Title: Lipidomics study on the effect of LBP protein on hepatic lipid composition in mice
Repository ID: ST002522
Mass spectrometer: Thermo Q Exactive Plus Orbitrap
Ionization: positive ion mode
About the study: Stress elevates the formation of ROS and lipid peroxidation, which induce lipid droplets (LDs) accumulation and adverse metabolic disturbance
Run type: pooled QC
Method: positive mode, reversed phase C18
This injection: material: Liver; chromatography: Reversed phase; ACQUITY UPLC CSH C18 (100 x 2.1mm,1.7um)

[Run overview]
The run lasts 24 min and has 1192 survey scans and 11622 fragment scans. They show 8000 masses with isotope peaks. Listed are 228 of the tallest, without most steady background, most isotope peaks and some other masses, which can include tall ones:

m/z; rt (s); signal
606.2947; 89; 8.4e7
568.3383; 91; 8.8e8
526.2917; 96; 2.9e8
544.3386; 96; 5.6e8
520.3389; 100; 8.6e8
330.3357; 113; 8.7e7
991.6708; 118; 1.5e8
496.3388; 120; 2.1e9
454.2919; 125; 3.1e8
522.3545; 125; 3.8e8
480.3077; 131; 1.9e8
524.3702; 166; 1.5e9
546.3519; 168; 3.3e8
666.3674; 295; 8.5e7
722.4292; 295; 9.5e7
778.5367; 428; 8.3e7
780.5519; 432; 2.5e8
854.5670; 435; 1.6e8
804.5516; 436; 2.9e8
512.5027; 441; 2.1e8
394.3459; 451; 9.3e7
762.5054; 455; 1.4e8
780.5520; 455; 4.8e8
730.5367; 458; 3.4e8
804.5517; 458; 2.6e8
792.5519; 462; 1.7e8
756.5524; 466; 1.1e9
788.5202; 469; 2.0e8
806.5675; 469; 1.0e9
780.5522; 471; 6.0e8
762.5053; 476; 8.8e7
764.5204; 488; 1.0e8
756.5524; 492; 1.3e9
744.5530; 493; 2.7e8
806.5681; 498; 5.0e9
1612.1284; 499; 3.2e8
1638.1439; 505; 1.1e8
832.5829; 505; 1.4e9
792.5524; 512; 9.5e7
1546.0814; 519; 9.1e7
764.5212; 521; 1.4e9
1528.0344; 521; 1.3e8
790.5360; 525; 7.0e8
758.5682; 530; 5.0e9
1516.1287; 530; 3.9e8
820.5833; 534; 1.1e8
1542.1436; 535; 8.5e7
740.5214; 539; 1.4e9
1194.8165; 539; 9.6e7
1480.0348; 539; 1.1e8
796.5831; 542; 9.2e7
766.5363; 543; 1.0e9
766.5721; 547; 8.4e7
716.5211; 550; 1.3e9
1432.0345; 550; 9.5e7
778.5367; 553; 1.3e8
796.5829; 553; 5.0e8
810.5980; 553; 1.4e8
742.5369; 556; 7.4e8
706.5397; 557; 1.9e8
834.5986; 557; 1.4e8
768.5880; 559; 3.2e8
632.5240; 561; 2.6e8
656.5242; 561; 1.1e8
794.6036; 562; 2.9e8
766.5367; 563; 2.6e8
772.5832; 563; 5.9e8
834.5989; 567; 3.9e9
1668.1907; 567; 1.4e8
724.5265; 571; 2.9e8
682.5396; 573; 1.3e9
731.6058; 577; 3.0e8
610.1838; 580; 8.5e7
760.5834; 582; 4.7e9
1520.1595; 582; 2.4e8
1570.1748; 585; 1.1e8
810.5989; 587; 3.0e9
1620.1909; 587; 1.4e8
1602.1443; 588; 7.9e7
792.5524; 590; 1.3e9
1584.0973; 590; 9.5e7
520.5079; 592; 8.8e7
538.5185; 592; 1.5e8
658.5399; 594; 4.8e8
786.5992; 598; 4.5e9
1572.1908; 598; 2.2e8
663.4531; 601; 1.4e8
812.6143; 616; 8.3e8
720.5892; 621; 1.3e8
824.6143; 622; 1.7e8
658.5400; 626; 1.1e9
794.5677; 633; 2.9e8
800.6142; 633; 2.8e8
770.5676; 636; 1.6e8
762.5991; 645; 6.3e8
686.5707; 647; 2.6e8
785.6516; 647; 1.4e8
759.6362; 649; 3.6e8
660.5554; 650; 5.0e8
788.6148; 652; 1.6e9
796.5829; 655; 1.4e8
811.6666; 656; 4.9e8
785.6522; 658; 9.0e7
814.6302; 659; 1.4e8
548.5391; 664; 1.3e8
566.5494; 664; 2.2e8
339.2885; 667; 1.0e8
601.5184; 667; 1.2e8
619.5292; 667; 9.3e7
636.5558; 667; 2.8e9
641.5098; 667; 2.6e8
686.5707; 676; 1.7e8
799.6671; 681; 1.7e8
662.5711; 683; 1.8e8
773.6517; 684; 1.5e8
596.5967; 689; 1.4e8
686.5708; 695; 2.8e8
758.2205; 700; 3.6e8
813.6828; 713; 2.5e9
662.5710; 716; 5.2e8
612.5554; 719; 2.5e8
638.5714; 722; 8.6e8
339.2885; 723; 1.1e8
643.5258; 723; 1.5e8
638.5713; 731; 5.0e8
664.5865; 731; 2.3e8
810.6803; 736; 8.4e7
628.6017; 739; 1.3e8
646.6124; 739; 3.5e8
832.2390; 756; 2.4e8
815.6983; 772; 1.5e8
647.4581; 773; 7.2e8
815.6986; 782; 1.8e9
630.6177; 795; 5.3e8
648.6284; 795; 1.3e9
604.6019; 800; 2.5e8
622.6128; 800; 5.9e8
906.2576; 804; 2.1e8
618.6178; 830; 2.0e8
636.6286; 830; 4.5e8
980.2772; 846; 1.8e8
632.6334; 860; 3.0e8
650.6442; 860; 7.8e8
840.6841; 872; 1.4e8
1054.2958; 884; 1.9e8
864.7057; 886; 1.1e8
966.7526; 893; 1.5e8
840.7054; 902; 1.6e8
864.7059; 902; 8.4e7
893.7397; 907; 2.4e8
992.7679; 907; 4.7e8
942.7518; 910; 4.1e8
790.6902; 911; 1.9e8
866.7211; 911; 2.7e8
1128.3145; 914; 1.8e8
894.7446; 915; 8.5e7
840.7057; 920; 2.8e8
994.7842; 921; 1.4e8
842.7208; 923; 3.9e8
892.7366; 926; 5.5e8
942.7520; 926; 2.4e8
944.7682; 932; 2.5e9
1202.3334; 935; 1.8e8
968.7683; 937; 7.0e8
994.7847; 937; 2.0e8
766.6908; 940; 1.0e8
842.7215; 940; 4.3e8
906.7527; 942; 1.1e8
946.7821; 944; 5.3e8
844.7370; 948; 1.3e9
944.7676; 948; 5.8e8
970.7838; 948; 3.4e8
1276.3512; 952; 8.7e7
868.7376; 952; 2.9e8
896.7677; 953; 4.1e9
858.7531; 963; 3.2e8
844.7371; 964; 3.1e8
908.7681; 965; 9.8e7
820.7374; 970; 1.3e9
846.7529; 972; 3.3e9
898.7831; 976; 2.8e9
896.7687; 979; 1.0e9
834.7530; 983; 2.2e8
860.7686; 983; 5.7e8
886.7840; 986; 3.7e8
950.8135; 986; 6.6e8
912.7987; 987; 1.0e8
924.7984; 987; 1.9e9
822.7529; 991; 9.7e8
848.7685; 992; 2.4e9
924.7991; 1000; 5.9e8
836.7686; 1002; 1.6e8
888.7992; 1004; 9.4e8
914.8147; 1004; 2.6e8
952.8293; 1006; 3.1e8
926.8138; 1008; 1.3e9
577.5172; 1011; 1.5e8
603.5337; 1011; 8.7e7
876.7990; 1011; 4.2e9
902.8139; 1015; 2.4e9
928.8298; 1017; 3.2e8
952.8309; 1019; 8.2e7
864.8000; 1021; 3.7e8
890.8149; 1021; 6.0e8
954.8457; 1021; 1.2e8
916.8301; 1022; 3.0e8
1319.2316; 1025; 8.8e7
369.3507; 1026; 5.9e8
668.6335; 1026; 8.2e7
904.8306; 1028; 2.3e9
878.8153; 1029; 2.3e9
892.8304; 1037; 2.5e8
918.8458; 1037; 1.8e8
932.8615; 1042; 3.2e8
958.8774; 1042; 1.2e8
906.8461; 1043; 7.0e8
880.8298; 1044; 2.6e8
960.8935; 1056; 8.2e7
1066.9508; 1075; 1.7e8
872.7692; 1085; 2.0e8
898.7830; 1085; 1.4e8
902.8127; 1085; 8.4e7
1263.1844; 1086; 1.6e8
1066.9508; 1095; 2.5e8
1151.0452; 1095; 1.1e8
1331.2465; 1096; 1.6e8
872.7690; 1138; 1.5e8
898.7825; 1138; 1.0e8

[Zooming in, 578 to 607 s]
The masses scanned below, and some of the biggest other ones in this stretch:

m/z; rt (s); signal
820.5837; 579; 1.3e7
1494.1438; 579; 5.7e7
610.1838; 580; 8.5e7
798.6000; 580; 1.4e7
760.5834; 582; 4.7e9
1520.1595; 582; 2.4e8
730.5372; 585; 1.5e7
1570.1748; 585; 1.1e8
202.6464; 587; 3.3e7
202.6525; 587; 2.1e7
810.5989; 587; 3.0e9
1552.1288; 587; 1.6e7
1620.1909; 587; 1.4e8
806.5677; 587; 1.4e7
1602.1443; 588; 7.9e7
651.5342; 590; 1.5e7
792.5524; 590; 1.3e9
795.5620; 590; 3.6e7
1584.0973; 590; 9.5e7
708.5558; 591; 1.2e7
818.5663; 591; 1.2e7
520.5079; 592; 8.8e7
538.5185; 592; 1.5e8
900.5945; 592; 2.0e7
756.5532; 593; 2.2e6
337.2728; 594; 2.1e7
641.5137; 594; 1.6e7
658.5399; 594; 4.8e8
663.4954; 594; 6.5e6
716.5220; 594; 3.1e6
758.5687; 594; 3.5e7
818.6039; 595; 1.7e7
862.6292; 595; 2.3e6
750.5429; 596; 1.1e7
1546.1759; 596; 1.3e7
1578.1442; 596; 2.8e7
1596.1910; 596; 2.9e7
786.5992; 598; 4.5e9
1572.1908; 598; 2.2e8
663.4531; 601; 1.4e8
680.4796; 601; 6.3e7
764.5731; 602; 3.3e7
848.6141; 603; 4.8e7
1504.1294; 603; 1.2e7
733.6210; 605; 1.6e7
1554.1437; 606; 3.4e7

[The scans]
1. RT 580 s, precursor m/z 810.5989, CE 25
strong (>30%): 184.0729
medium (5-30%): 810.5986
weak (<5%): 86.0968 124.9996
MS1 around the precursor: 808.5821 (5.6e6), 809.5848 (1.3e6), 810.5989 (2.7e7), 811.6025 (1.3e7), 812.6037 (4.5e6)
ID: Ion C46H85NO8P+, likely [M+H]+ of C46H84NO8P; structure open. (p = 1.00) Likely class: Glycerophospholipids.

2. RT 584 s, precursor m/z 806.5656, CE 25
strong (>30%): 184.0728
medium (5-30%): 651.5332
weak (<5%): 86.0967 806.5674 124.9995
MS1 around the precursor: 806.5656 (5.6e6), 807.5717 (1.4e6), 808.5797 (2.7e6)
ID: Ion C46H81NO8P+, likely [M+H]+ of C46H80NO8P; structure open. (p = 0.95) Likely class: Glycerophospholipids.

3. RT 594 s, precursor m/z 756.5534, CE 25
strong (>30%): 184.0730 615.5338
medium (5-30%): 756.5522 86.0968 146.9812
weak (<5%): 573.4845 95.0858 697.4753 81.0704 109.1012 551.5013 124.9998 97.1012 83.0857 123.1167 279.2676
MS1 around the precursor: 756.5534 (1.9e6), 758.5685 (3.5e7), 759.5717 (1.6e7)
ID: Composition C42H79NO8P+; not identified further. This scan alone may not settle the call. (p = 0.97)

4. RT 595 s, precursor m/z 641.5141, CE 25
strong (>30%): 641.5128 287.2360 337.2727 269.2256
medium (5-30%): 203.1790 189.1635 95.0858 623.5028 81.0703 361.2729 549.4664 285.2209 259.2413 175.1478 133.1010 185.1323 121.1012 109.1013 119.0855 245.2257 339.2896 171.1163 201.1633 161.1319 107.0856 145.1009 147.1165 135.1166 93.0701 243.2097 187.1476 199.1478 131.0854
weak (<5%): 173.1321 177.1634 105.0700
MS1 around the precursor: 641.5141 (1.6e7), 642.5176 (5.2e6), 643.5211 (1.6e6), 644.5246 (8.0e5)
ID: Composition C41H69O5+; not identified further. (p = 0.94)

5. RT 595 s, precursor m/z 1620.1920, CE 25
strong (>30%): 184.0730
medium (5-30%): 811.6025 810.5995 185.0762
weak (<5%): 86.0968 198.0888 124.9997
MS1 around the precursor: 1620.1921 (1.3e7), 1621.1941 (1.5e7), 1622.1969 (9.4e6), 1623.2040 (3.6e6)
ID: This mass peaks at the same time as that of scan 1, and together they fit one molecule, C46H84NO8P, as [M+H]+ there and [2M+H]+ here. [2M+H]+ of PC 38:4, C46H84NO8P. This ion alone may not settle the call. (p = 0.91)

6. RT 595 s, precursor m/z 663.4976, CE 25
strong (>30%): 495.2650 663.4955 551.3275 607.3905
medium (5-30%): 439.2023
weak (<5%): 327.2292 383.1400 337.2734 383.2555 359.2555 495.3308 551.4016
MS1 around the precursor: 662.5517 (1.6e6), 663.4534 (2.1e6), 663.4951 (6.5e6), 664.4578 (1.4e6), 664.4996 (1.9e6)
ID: Comes out with scan 4, and together they fit one molecule, C41H68O5, as [M+H]+ there and [M+Na]+ here. That would make the ion C41H68NaO5+.

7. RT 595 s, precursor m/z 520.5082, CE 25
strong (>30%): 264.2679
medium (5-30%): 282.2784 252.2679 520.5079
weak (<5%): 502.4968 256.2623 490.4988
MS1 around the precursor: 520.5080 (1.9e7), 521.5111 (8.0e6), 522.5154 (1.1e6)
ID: [M+H-H2O]+ of Cer 18:1;O2/16:0, C34H67NO3 (rule-based lipid annotation).

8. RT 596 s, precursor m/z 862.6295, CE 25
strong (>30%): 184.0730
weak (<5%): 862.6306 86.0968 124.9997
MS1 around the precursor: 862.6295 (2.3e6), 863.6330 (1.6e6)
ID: Ion C50H89NO8P+, likely [M+H]+ of C50H88NO8P; structure open. (p = 0.93) Likely class: Glycerophospholipids.

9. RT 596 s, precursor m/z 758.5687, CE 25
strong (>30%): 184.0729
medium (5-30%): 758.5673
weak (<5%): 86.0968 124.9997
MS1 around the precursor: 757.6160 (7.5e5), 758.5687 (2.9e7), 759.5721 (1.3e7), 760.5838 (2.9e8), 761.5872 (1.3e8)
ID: [M+H]+ of PC 34:2, C42H80NO8P. (p = 0.99)

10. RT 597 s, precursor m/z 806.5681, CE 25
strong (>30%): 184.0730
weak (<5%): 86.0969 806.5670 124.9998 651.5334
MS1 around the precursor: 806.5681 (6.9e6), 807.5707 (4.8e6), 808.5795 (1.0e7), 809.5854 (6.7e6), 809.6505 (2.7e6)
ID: [M+H]+ of PC 38:6, C46H80NO8P. (p = 0.96)

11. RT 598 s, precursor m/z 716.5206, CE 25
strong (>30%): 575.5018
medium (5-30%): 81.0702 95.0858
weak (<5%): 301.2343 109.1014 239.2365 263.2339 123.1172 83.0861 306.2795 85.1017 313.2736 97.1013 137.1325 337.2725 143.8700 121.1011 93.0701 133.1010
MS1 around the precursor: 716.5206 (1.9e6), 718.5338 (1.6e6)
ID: PE 34:2, C39H74NO8P, [M+H]+; phosphatidylethanolamine by its class-specific fragments.

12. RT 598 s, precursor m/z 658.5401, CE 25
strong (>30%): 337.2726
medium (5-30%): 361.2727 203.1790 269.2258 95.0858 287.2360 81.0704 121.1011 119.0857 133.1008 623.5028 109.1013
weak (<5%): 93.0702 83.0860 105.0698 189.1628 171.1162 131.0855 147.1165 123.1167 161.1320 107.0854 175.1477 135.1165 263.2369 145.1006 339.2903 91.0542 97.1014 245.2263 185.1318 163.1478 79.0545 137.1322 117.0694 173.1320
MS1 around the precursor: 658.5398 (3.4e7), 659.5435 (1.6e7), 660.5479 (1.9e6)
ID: Comes out with scan 4, and the two masses fit one molecule, C41H68O5, as [M+H]+ there and [M+NH4]+ here. diacylglycerol; DG 18:2_20:4; C41H68O5; [M+NH4]+.

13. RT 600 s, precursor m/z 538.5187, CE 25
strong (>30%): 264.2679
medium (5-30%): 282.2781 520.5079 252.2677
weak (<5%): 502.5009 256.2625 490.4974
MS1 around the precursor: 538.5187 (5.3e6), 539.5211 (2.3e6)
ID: Appears at about the same time as scan 7, and together they fit one molecule, C34H67NO3, as [M+H-H2O]+ there and [M+H]+ here. ceramide; Cer 18:1;O2/16:0; C34H67NO3; [M+H]+.

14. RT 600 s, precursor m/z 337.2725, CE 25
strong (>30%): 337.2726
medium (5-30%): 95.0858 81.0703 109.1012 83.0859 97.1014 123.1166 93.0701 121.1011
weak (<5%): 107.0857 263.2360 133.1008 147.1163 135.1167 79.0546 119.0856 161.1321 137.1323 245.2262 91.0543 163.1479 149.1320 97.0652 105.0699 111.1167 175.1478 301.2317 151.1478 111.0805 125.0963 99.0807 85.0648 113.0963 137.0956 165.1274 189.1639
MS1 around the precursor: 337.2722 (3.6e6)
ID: Composition C21H37O3+; not identified further. (p = 1.00)

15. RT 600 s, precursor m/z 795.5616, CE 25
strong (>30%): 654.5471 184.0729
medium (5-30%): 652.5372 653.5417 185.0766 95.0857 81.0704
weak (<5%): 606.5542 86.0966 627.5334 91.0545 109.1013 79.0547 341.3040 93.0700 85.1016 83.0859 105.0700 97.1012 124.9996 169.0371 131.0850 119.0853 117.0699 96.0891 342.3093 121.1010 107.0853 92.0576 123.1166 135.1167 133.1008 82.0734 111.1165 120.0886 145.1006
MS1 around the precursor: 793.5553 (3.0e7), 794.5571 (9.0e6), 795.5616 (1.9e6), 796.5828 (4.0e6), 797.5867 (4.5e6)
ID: Best ion formula, uncertain: C44H80N2O8P+. This ion alone may not settle the call. (p = 0.73)

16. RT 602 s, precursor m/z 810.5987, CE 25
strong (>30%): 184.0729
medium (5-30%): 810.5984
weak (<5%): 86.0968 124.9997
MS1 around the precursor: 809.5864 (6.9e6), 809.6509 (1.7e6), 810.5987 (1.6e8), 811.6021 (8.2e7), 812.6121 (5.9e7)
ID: Appears at about the same time as scan 5, and the two masses fit one molecule, C46H84NO8P, as [2M+H]+ there and [M+H]+ here. That would make the ion C46H85NO8P+.

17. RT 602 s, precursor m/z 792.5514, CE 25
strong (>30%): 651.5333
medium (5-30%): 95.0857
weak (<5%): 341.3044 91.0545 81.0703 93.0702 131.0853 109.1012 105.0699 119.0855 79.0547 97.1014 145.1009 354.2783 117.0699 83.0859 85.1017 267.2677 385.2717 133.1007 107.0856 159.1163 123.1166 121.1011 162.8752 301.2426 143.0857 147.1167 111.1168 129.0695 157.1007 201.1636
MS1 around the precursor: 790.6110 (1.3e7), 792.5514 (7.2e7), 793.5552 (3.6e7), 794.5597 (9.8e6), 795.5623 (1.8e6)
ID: PE 40:6, C45H78NO8P, [M+H]+; phosphatidylethanolamine by its class-specific fragments. Only the total of carbons and double bonds is known.

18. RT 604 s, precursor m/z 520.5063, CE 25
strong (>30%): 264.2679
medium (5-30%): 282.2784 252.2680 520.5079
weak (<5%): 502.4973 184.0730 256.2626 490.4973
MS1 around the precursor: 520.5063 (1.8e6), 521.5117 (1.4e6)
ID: The fragments point to ceramide: Cer 18:1;O2/16:0, C34H67NO3, [M+H-H2O]+.

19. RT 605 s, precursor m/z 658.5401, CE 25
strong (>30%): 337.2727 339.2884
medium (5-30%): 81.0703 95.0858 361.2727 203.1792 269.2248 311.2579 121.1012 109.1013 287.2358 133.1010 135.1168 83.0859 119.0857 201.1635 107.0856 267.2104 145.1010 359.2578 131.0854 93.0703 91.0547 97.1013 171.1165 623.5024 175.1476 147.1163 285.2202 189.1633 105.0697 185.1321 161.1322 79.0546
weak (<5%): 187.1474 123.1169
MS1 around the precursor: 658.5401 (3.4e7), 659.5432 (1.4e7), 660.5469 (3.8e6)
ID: Elutes with scan 4, and the two masses fit one molecule, C41H68O5, as [M+H]+ there and [M+NH4]+ here. Level 3: DG 38:6 | C41H68O5 | [M+NH4]+.

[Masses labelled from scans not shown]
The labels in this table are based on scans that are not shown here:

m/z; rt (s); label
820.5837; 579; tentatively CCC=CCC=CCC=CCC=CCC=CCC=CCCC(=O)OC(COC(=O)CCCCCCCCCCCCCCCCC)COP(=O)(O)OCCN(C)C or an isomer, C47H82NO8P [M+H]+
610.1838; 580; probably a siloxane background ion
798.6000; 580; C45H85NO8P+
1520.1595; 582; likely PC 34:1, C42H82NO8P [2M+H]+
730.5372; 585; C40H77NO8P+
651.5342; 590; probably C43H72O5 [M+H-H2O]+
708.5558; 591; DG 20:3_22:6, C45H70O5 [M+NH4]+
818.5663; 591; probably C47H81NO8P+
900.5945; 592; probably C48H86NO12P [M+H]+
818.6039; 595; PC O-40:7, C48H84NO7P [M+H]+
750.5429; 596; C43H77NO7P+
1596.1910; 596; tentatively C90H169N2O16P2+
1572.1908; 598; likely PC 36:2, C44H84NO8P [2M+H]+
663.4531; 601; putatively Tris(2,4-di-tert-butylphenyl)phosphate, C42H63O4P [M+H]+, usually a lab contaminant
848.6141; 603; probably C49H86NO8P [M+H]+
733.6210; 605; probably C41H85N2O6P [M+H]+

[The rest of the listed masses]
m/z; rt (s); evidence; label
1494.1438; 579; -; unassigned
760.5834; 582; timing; probably [M+H]+ of the molecule that gives 1520.1595 (likely PC 34:1)
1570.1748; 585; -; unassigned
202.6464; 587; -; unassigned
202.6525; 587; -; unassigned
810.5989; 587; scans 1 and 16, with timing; probably [M+H]+ of the molecule that gives 1620.1909 (likely PC 38:4)
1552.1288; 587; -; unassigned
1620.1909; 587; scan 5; likely PC 38:4, C46H84NO8P [2M+H]+
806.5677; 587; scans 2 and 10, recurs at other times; PC 38:6, C46H80NO8P [M+H]+ (perhaps background, or a peak's tail)
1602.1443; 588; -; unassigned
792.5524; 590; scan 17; PE 40:6, C45H78NO8P [M+H]+
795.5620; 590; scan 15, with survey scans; probably an isotope peak of 792.5524, and not the ion that its scan alone suggests
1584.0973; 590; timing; probably [2M+H]+ of the molecule that gives 792.5524 (PE 40:6)
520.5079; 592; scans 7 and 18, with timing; probably [M+H-H2O]+ of the molecule that gives 538.5185 (Cer 18:1;O2/16:0)
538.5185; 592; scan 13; Cer 18:1;O2/16:0, C34H67NO3 [M+H]+
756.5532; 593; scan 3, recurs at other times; probably C42H79NO8P+ (perhaps background, or a peak's tail)
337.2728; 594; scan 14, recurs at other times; C21H37O3+ (perhaps background, or a peak's tail)
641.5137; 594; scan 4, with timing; probably [M+H]+ of the molecule that gives 658.5399 (DG 18:2_20:4)
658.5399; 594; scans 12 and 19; DG 18:2_20:4, C41H68O5 [M+NH4]+
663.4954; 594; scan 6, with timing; probably [M+Na]+ of the molecule that gives 658.5399 (DG 18:2_20:4)
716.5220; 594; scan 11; PE 34:2, C39H74NO8P [M+H]+
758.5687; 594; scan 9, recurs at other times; PC 34:2, C42H80NO8P [M+H]+ (perhaps background, or a peak's tail)
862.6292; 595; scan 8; probably C50H88NO8P [M+H]+
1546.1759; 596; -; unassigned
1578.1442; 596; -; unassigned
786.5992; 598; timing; probably [M+H]+ of the molecule that gives 1572.1908 (likely PC 36:2)
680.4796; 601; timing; probably [M+NH4]+ of the molecule that gives 663.4531 (putatively Tris(2,4-di-tert-butylphenyl)phosphate), usually a lab contaminant
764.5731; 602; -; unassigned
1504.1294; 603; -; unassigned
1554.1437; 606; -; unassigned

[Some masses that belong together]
- At 582 s, 2 masses probably come from one molecule, likely PC 34:1 (C42H82NO8P): 1520.1595 [2M+H]+ and 760.5834 [M+H]+.
- At 587 s, 2 masses probably come from one molecule, likely PC 38:4 (C46H84NO8P): 1620.1909 [2M+H]+ and 810.5989 [M+H]+.
- At 590 s, 2 masses probably come from one molecule, PE 40:6 (C45H78NO8P): 792.5524 [M+H]+ and 1584.0973 [2M+H]+.
- At 592 s, 2 masses probably come from one molecule, Cer 18:1;O2/16:0 (C34H67NO3): 538.5185 [M+H]+ and 520.5079 [M+H-H2O]+.
- At 594 s, 3 masses probably come from one molecule, DG 18:2_20:4 (C41H68O5): 658.5399 [M+NH4]+, 641.5137 [M+H]+ and 663.4954 [M+Na]+.
- At 598 s, 2 masses probably come from one molecule, likely PC 36:2 (C44H84NO8P): 1572.1908 [2M+H]+ and 786.5992 [M+H]+.
- At 601 s, 2 masses probably come from one molecule, putatively Tris(2,4-di-tert-butylphenyl)phosphate (C42H63O4P), usually a lab contaminant: 663.4531 [M+H]+ and 680.4796 [M+NH4]+.